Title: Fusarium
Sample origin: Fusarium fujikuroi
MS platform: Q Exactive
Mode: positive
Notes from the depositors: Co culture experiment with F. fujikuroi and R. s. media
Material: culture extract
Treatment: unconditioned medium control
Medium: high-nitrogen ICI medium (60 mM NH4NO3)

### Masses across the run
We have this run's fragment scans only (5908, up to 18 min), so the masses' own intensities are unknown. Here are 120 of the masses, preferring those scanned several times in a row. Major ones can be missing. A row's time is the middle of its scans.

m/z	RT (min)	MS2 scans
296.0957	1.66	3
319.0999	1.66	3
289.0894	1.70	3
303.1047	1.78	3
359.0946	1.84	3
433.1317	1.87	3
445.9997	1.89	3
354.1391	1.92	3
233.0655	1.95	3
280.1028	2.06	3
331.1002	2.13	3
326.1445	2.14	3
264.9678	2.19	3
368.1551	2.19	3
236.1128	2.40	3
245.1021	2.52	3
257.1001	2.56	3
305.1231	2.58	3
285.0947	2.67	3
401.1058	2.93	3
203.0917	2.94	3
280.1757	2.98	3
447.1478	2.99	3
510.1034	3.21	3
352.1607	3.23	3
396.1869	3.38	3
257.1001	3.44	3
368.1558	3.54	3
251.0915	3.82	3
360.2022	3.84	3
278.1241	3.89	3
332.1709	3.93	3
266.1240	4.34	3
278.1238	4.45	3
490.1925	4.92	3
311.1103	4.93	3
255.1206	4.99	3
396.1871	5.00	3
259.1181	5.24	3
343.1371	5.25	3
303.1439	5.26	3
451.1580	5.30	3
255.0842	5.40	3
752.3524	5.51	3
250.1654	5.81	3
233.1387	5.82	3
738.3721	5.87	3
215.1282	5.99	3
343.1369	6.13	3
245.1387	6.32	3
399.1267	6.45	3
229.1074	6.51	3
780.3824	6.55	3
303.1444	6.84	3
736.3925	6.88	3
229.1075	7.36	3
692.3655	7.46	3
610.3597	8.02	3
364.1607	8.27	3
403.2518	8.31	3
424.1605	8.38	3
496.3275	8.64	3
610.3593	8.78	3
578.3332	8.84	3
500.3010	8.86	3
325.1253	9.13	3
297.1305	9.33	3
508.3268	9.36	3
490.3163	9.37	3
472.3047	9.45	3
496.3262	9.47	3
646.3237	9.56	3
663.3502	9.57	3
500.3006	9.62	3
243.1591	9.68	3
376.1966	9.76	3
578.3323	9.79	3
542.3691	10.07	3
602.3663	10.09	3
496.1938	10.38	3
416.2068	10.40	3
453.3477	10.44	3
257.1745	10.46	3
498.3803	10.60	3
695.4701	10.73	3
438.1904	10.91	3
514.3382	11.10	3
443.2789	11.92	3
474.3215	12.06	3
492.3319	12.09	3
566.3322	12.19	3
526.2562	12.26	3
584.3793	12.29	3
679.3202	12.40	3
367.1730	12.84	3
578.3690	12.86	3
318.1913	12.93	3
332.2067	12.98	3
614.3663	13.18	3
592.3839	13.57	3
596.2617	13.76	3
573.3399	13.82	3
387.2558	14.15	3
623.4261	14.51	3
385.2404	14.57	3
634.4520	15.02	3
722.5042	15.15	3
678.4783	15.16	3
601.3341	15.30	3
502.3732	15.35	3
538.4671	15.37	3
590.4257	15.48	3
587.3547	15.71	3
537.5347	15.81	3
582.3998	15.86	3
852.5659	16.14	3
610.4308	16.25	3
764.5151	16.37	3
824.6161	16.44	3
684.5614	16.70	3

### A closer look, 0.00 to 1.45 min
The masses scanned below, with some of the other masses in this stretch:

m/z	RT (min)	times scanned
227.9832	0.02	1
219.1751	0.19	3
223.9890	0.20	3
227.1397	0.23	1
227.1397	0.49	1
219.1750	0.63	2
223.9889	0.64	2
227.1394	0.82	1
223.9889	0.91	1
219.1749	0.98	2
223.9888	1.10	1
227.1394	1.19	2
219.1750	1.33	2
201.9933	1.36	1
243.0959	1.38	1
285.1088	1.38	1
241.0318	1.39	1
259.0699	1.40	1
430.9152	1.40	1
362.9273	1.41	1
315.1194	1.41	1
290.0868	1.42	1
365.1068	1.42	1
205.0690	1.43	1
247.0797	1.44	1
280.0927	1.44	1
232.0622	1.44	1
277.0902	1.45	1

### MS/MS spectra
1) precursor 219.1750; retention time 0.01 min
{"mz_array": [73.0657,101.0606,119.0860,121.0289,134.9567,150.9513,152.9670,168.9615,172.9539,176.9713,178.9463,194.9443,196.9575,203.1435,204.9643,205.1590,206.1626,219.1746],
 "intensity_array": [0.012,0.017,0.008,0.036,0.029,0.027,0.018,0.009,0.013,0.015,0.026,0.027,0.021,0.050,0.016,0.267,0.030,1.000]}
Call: Fragments: 205.1590 C14H21O+, 203.1435 C14H19O+. Ion formula probably C15H23O+. Estimated probability 0.83.

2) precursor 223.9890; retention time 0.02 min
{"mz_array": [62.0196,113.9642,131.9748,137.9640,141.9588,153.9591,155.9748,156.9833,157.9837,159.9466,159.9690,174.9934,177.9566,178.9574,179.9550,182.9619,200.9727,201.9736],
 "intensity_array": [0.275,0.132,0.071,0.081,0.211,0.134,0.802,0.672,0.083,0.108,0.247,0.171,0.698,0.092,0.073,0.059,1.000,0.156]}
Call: Likely inorganic or metal-containing ion. Estimated probability 0.80.

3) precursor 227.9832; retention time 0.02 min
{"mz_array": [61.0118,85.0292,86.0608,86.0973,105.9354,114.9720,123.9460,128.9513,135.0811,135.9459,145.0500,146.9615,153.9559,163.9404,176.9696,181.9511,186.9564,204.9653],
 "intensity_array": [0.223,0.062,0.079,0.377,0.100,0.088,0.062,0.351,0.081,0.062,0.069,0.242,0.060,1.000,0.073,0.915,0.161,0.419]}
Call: Likely inorganic or metal-containing ion. Estimated probability 0.80.

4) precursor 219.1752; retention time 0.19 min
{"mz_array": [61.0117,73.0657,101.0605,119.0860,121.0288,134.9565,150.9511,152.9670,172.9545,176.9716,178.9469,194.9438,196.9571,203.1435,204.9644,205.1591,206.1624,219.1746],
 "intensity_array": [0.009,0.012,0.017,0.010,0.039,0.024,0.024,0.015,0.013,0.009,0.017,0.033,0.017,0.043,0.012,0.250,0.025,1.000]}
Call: Assigned product ions: 205.1591 C14H21O+, 203.1435 C14H19O+, 73.0657 C4H9O+. Ion formula probably C15H23O+. Estimated probability 0.83.

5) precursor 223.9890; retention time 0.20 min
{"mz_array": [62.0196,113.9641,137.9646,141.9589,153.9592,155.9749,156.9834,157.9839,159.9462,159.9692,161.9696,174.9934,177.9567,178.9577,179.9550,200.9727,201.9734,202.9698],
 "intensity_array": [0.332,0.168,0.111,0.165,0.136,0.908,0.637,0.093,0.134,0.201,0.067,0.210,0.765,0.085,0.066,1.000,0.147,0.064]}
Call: Likely inorganic or metal-containing ion. Estimated probability 0.80.

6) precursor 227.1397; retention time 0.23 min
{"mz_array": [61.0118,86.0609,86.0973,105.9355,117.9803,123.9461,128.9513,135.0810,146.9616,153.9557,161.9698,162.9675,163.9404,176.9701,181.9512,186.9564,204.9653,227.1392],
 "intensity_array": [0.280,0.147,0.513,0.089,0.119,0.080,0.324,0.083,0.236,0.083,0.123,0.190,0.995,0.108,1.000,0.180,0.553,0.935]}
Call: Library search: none. Formula: undetermined. Fragments with one fitting formula: 135.0810 C9H11O+, 86.0973 C5H12N+, 86.0609 C4H8NO+. Commonly read as 86.0973 (leucine or isoleucine immonium), though other structures fit.

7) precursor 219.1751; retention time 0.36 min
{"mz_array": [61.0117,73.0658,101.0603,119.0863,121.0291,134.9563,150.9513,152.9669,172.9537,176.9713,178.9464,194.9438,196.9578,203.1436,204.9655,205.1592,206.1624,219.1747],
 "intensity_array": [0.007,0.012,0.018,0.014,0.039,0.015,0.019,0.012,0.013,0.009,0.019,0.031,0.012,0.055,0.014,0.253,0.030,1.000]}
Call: Fragment formulas: 205.1592 C14H21O+, 203.1436 C14H19O+, 119.0863 C9H11+, 73.0658 C4H9O+. Ion formula probably C15H23O+. Estimated probability 0.83.

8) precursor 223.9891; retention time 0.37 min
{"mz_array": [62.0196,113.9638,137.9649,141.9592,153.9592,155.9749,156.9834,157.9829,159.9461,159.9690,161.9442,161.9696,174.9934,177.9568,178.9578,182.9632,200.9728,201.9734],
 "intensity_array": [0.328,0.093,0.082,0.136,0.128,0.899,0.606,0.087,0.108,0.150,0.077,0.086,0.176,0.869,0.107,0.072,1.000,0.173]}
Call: Likely inorganic or metal-containing ion. Estimated probability 0.80.

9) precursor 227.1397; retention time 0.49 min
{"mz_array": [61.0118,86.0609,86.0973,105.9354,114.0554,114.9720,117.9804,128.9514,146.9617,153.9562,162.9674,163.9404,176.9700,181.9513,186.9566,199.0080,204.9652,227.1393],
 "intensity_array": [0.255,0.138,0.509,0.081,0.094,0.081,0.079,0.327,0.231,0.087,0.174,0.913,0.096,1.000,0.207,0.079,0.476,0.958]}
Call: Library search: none. Formula: undetermined. Fragments with one fitting formula: 114.0554 C5H8NO2+, 86.0973 C5H12N+, 86.0609 C4H8NO+. Commonly read as 86.0973 (leucine or isoleucine immonium), though other structures fit.

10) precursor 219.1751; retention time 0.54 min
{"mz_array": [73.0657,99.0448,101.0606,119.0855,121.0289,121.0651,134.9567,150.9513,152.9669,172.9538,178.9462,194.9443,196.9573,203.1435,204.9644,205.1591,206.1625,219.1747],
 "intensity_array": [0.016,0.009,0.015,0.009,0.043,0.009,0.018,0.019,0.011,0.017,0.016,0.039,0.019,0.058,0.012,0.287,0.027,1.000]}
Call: Fragment formulas: 205.1591 C14H21O+, 203.1435 C14H19O+, 73.0657 C4H9O+. Ion formula probably C15H23O+. Estimated probability 0.83.

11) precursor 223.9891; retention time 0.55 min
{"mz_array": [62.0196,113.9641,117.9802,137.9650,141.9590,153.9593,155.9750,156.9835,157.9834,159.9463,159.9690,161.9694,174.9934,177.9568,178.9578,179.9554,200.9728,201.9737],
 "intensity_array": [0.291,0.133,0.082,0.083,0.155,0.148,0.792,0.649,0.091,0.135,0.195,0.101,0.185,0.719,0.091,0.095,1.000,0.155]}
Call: Likely inorganic or metal-containing ion. Estimated probability 0.80.

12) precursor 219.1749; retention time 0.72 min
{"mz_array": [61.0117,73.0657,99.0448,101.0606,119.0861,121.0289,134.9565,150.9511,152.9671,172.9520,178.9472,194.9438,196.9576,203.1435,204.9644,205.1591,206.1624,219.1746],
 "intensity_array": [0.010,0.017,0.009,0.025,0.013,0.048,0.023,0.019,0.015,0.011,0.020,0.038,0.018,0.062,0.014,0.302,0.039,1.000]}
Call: Assigned product ions: 205.1591 C14H21O+, 203.1435 C14H19O+, 119.0861 C9H11+, 73.0657 C4H9O+. Ion formula probably C15H23O+. Estimated probability 0.83.

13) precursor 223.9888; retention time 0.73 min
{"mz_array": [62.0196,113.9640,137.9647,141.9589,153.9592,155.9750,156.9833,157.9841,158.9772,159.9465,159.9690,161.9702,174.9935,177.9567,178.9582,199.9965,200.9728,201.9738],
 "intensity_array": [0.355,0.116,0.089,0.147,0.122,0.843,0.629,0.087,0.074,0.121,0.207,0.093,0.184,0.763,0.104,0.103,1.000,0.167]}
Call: Likely inorganic or metal-containing ion. Estimated probability 0.80.

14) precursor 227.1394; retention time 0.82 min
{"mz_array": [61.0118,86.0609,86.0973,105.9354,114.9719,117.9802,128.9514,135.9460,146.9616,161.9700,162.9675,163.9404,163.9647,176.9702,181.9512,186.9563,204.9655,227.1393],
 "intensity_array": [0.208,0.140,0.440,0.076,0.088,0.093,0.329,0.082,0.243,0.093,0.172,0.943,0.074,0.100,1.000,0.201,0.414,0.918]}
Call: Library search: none. Formula: undetermined. Fragments with one fitting formula: 86.0973 C5H12N+, 86.0609 C4H8NO+. Commonly read as 86.0973 (leucine or isoleucine immonium), though other structures fit.

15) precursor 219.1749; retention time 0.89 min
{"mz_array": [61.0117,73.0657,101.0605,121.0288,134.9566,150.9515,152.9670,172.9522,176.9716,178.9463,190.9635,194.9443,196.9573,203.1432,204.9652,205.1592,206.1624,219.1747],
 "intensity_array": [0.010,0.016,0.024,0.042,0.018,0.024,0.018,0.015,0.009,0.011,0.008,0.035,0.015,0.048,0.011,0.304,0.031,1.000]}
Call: Peaks explained: 205.1592 C14H21O+, 203.1432 C14H19O+, 73.0657 C4H9O+. Ion formula probably C15H23O+. Estimated probability 0.83.

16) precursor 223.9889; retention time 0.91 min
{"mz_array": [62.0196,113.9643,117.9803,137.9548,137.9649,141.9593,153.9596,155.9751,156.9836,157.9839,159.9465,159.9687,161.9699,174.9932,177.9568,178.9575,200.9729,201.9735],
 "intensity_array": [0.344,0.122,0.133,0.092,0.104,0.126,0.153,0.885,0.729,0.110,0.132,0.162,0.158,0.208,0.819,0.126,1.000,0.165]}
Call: Likely inorganic or metal-containing ion. Estimated probability 0.80.

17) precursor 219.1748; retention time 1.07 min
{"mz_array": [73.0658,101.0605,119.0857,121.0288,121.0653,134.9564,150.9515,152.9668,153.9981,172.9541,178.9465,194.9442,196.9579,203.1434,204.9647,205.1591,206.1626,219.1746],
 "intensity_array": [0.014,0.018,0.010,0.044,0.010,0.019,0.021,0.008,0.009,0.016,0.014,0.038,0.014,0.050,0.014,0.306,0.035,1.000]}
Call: Fragment formulas: 205.1591 C14H21O+, 203.1434 C14H19O+, 73.0658 C4H9O+. Ion formula probably C15H23O+. Estimated probability 0.83.

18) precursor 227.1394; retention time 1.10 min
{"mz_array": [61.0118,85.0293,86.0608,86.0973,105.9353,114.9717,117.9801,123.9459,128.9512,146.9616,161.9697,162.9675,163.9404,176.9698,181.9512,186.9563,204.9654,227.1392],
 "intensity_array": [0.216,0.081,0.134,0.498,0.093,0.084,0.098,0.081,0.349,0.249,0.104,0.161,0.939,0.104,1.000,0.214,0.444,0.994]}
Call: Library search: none. Formula: undetermined. Fragments with one fitting formula: 86.0973 C5H12N+, 86.0608 C4H8NO+, 85.0293 C4H5O2+. Commonly read as 86.0973 (leucine or isoleucine immonium), though other structures fit.

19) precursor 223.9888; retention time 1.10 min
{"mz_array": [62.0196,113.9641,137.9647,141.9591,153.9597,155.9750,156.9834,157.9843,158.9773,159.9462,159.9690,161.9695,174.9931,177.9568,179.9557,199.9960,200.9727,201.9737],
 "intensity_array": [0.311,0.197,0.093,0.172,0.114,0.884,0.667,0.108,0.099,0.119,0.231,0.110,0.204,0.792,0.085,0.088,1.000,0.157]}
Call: Likely inorganic or metal-containing ion. Estimated probability 0.80.

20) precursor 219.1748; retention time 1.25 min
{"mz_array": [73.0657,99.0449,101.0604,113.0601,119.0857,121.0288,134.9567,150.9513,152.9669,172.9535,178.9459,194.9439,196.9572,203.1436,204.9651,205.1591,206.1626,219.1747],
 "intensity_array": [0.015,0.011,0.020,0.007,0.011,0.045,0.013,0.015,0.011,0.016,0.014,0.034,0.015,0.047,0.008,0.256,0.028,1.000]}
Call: Peaks explained: 205.1591 C14H21O+, 203.1436 C14H19O+. Ion formula probably C15H23O+. Estimated probability 0.83.

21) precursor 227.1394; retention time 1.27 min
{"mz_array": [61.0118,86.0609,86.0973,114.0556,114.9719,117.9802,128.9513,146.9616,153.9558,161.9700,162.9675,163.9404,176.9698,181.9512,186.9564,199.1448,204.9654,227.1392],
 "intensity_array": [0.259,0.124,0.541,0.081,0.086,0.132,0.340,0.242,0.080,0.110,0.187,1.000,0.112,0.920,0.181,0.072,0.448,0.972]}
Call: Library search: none. Formula: undetermined. Fragments with one fitting formula: 114.0556 C5H8NO2+, 86.0973 C5H12N+, 86.0609 C4H8NO+. Commonly read as 86.0973 (leucine or isoleucine immonium), though other structures fit.

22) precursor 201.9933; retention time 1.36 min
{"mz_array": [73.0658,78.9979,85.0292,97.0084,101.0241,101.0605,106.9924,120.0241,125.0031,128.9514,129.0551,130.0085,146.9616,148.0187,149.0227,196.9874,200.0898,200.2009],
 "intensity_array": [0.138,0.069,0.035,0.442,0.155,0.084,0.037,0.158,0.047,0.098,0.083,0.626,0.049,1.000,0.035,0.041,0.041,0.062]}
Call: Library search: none. Formula: undetermined.

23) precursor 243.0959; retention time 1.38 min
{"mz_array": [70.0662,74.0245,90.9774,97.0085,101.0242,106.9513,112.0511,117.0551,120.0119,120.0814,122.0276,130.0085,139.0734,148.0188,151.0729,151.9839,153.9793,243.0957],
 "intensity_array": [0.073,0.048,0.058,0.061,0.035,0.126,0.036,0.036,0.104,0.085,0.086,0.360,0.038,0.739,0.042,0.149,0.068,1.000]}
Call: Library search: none. Formula: undetermined. Fragments with one fitting formula: 74.0245 C2H4NO2+, 70.0662 C4H8N+.

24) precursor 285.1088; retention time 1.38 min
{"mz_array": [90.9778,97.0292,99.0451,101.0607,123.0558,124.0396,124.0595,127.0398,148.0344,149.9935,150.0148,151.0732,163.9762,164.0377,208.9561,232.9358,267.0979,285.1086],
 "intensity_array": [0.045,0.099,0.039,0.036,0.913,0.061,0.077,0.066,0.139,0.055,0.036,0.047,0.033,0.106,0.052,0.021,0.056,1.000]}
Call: Peaks explained: 127.0398 C6H7O3+, 124.0396 C6H6NO2+, 123.0558 C6H7N2O+, 97.0292 C5H5O2+. Likely formula C12H17N2O6 ([M]+, ion C12H17N2O6+). Estimated probability 0.73.
Structure candidates for C12H17N2O6 [M]+, most likely first:
  NC(=O)c1ccc[n+](C2OC(CO)C(O)C(O)C2O)c1 (in silico): 13%
  NC(=O)c1ccc[n+](CC2OC(O)C(O)C(O)C2O)c1 (in silico): 6%
  not listed: 81%

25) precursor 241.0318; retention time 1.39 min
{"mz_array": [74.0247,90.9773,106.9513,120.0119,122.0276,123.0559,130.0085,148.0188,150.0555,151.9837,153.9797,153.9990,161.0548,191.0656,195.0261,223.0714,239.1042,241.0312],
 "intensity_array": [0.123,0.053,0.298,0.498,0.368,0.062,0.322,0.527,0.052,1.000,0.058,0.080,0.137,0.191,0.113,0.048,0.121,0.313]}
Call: Fragment formulas: 151.9837 C3H6NO2S2+, 122.0276 C3H8NO2S+, 120.0119 C3H6NO2S+. Tentatively Cystine, NC(CSSCC(N)C(=O)O)C(=O)O (C6H12N2O4S2, [M+H]+). Estimated probability 0.62.
Structure candidates for C6H12N2O4S2 [M+H]+, most likely first:
  Cystine, NC(CSSCC(N)C(=O)O)C(=O)O: 62%
  not listed: 38%

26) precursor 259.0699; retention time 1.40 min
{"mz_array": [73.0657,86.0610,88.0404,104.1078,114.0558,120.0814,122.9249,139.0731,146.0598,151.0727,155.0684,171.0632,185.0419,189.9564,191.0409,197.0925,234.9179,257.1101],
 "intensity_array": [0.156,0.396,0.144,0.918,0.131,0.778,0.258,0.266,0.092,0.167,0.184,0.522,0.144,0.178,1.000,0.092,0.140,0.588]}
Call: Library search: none. Formula: undetermined. Fragments with one fitting formula: 120.0814 C8H10N+, 104.1078 C5H14NO+, 88.0404 C3H6NO2+, 86.0610 C4H8NO+, 73.0657 C4H9O+. Commonly read as 120.0814 (phenylalanine immonium), 104.1078 (choline), though other structures fit.

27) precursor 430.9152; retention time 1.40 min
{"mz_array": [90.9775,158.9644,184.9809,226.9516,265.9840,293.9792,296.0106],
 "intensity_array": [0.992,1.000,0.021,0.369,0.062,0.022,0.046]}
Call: Likely salt cluster ion. Estimated probability 0.84.

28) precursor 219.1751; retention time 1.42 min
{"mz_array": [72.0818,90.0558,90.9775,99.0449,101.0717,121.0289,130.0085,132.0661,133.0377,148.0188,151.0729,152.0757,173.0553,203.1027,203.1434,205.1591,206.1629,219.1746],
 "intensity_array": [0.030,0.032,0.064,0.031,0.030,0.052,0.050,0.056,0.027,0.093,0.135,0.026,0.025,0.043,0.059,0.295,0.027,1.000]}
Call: Fragments: 205.1591 C14H21O+, 203.1434 C14H19O+. Ion formula probably C15H23O+.

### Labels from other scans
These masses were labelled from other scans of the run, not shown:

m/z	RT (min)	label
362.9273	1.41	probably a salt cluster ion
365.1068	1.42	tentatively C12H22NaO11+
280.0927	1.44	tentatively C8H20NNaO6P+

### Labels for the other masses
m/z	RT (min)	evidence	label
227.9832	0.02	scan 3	probably an inorganic or metal-containing ion
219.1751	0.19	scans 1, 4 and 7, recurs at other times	tentatively C15H23O+ (perhaps background, or a peak's tail)
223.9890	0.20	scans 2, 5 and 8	probably an inorganic or metal-containing ion
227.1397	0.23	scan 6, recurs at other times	unassigned (perhaps background, or a peak's tail)
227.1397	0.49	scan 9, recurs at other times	unassigned (perhaps background, or a peak's tail)
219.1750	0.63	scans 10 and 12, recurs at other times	tentatively C15H23O+ (perhaps background, or a peak's tail)
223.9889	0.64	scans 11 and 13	probably an inorganic or metal-containing ion
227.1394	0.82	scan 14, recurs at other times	unassigned (perhaps background, or a peak's tail)
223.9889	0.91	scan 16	probably an inorganic or metal-containing ion
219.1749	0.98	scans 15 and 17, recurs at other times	tentatively C15H23O+ (perhaps background, or a peak's tail)
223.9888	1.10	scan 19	probably an inorganic or metal-containing ion
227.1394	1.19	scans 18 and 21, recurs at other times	unassigned (perhaps background, or a peak's tail)
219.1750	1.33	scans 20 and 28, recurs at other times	tentatively C15H23O+ (perhaps background, or a peak's tail)
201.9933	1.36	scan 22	unassigned
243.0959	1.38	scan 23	unassigned
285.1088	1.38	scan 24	probably C12H17N2O6 [M]+
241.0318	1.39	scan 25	tentatively Cystine, C6H12N2O4S2 [M+H]+
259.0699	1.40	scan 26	unassigned
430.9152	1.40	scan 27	probably a salt cluster ion
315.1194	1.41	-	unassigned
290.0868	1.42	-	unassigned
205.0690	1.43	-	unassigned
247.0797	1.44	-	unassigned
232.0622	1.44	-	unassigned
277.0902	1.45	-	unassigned